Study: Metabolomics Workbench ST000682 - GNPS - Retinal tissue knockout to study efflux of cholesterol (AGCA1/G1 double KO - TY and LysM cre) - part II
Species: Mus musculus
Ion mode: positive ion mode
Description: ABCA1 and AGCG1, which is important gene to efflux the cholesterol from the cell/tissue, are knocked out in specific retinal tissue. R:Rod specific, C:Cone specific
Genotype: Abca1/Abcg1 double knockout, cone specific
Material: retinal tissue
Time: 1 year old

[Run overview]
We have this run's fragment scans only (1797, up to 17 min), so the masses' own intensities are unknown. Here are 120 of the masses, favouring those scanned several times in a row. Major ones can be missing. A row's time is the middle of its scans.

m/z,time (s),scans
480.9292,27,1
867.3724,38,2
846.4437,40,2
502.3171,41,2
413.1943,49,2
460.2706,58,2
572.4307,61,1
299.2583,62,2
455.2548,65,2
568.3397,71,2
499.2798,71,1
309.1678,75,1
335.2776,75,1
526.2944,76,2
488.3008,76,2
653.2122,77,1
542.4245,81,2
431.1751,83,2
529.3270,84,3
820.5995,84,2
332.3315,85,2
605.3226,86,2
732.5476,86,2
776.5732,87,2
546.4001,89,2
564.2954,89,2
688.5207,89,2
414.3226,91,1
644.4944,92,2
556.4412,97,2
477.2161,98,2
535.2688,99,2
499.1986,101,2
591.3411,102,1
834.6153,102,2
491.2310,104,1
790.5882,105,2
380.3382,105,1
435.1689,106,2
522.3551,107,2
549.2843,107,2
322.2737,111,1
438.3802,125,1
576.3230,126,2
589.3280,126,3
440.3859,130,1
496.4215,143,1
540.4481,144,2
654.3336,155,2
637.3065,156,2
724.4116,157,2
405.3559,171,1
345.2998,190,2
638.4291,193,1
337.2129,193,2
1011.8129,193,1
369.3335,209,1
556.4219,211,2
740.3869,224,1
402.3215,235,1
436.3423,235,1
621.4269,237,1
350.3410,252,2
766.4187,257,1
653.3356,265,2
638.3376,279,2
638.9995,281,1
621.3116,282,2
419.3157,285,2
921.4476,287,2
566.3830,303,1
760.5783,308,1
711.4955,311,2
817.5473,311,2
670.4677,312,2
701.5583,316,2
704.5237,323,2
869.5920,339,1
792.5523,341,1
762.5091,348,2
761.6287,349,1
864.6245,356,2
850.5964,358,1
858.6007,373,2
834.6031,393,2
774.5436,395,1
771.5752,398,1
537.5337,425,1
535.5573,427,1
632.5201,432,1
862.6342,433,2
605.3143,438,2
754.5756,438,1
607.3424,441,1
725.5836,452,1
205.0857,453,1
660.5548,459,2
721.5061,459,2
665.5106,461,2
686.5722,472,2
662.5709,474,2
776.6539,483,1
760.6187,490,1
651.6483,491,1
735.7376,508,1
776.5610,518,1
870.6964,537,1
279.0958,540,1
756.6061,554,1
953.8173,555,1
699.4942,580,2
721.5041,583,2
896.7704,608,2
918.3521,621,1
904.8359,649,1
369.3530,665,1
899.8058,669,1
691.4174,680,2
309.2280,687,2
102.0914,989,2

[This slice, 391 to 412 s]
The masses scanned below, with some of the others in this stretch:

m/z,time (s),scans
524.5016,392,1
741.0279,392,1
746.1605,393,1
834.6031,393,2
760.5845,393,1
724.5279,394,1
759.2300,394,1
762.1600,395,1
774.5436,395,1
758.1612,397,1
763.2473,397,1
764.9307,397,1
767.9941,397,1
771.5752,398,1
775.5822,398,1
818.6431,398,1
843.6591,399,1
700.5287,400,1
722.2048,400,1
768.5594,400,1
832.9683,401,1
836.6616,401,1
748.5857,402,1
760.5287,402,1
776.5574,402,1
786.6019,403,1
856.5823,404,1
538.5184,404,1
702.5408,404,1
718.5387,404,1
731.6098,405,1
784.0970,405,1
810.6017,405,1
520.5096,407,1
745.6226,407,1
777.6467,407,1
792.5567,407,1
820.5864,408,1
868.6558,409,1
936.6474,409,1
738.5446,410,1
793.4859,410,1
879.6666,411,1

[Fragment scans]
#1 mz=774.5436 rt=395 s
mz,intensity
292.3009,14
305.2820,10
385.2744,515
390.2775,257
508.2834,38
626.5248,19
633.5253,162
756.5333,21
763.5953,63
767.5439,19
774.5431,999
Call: Peaks explained: 756.5333 C45H75NO6P+, 508.2834 C27H43NO6P+, 385.2744 C25H37O3+. Ion formula C45H77NO7P+; adduct and structure open. Confidence 1.00. Class: Glycerophospholipids.

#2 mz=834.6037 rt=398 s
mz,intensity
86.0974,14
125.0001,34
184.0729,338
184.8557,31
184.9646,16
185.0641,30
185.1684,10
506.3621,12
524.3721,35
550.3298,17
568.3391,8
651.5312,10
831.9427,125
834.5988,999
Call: Fragment formulas: 550.3298 C30H49NO6P+, 184.0729 C5H15NO4P+, 125.0001 C2H6O4P+, 86.0974 C5H12N+. Fragments are those of a phosphatidylcholine. Mass fits PC 40:6, C48H84NO8P, as [M+H]+.

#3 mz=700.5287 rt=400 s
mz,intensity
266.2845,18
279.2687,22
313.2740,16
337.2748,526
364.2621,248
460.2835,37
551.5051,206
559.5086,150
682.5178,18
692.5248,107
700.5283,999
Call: Peaks explained: 559.5086 C37H67O3+, 551.5051 C35H67O4+, 460.2835 C23H43NO6P+, 337.2748 C21H37O3+. Ion formula C39H75NO7P+; adduct and structure open. Confidence 1.00. Class: Glycerophospholipids.

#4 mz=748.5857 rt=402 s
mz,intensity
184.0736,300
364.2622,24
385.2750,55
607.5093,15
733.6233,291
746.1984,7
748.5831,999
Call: Assigned ions: 607.5093 C34H72O6P+, 385.2750 C25H37O3+, 184.0736 C5H15NO4P+. Level 3: PC 33:0 | C41H82NO8P | [M+H]+.

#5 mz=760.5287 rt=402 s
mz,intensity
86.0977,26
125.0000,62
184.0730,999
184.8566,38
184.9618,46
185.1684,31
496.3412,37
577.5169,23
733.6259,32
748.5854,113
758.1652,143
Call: Peaks explained: 184.0730 C5H15NO4P+, 125.0000 C2H6O4P+. Level 3: PC O-36:8 | C44H74NO7P | [M+H]+.

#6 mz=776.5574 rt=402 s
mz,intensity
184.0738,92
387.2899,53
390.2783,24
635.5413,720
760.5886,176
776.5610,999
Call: Peaks explained: 387.2899 C25H39O3+, 184.0738 C5H15NO4P+. Ion formula C45H79NO7P+; adduct and structure open. Confidence 0.99. Class: Glycerophospholipids.

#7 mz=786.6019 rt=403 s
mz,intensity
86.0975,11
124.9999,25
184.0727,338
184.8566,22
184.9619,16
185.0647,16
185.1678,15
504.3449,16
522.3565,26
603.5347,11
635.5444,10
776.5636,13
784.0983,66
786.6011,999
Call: Fragment formulas: 522.3565 C26H53NO7P+, 504.3449 C26H51NO6P+, 184.0727 C5H15NO4P+, 124.9999 C2H6O4P+. PC 36:2, C44H84NO8P, [M+H]+; phosphatidylcholine by its class-specific fragments.

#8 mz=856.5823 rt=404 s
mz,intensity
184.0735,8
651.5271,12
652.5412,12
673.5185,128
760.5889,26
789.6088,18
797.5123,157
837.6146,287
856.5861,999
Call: Ion formula C48H84NNaO8P+; adduct and structure open.

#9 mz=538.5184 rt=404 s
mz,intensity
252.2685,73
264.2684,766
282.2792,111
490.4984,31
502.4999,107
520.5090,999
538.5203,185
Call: Assigned product ions: 520.5090 C34H66NO2+, 502.4999 C34H64NO+, 282.2792 C18H36NO+, 264.2684 C18H34N+. Fragments are those of a ceramide. Mass fits Cer 18:1;O2/16:0, C34H67NO3, as [M+H]+.

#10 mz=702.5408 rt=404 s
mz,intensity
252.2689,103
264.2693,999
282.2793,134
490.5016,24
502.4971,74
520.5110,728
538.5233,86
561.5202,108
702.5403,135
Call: Precursor loses C2H8NO4P to 561.5202. Tentative formulas, best first: C41H72N3O6+, score 0.17.

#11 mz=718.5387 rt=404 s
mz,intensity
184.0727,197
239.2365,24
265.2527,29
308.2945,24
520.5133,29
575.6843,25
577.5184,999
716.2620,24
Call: Peaks explained: 577.5184 C37H69O4+, 184.0727 C5H15NO4P+. Ion formula C39H77NO8P+; adduct and structure open. Confidence 1.00. Class: Glycerophospholipids.

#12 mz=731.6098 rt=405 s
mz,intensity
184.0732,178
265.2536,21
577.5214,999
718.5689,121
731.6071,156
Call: Tentative composition C41H84N2O6P+. A better scan would help confirm this. Confidence 0.64.

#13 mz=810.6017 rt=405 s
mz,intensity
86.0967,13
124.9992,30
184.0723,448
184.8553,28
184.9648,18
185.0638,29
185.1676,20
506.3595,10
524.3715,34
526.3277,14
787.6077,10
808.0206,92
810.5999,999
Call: Fragments: 524.3715 C26H55NO7P+, 184.0723 C5H15NO4P+, 124.9992 C2H6O4P+. phosphatidylcholine; PC 38:4; C46H84NO8P; [M+H]+.

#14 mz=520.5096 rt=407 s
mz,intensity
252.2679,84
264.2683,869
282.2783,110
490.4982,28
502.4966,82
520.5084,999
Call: Elutes with scan 9, and the two masses fit one molecule, C34H67NO3, as [M+H]+ there and [M+H-H2O]+ here. So this ion is probably C34H66NO2+.

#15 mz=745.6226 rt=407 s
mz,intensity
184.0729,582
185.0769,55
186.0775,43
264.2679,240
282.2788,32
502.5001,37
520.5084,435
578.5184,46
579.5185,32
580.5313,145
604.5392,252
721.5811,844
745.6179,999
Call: Fragment formulas: 520.5084 C34H66NO2+, 502.5001 C34H64NO+, 264.2679 C18H34N+, 184.0729 C5H15NO4P+. Fragments are those of a sphingomyelin. Mass fits SM 37:1;O2, C42H85N2O6P, as [M+H]+.

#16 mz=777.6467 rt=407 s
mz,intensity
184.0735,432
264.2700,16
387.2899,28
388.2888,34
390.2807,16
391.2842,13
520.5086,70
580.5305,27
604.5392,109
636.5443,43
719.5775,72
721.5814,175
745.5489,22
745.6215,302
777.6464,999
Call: Precursor loses CH4O to 745.6215, C4H8 to 721.5814. Assigned product ions: 745.6215 C42H86N2O6P+, 721.5814 C39H82N2O7P+, 580.5305 C36H70NO4+, 520.5086 C34H66NO2+, 387.2899 C25H39O3+, 184.0735 C5H15NO4P+. Tentative composition C43H90N2O7P+. Confidence 0.51.

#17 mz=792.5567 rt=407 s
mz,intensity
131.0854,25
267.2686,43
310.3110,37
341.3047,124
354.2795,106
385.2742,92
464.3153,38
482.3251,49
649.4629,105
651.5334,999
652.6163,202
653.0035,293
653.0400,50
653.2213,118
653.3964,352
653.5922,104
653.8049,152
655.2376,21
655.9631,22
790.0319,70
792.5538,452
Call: Assigned product ions: 649.4629 C38H66O6P+, 354.2795 C24H36NO+, 341.3047 C21H41O3+. [M+H]+ of PE 40:6, C45H78NO8P (rule-based lipid annotation).

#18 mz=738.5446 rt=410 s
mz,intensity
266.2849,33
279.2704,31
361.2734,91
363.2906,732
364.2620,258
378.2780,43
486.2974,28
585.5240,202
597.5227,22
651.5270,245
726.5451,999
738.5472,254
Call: Fragments: 585.5240 C39H69O3+, 363.2906 C23H39O3+, 361.2734 C23H37O3+. Ion C42H77NO7P+, likely [M+H]+ of C42H76NO7P; structure open. Confidence 0.94.

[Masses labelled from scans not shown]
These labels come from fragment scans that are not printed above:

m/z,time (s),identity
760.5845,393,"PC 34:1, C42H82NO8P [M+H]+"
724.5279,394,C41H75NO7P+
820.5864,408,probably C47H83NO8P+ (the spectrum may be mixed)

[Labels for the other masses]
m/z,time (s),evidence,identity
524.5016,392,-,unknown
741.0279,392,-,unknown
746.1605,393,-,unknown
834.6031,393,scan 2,"PC 40:6, C48H84NO8P [M+H]+"
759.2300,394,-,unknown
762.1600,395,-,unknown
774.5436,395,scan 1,C45H77NO7P+
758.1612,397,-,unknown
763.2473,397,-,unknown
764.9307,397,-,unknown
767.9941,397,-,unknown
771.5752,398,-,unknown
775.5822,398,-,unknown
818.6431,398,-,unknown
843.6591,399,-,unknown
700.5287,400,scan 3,C39H75NO7P+
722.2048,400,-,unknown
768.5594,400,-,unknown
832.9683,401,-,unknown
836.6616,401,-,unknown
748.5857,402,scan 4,"PC 33:0, C41H82NO8P [M+H]+"
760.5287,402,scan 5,"PC O-36:8, C44H74NO7P [M+H]+"
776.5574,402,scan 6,C45H79NO7P+
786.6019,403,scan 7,"PC 36:2, C44H84NO8P [M+H]+"
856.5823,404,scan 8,probably C48H84NNaO8P+
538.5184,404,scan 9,"Cer 18:1;O2/16:0, C34H67NO3 [M+H]+"
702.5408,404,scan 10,unknown
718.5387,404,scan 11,C39H77NO8P+
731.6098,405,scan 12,tentatively C41H84N2O6P+
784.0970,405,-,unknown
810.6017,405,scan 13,"PC 38:4, C46H84NO8P [M+H]+"
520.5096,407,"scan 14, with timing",probably [M+H-H2O]+ of the molecule that gives 538.5184 (Cer 18:1;O2/16:0)
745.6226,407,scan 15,"SM 37:1;O2, C42H85N2O6P [M+H]+"
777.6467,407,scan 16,tentatively C43H90N2O7P+
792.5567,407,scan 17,"PE 40:6, C45H78NO8P [M+H]+"
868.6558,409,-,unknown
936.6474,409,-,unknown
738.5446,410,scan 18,probably C42H76NO7P [M+H]+
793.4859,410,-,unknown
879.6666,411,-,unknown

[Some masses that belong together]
- At 404 s, 2 masses probably come from one molecule, Cer 18:1;O2/16:0 (C34H67NO3): 538.5184 [M+H]+ and 520.5096 [M+H-H2O]+.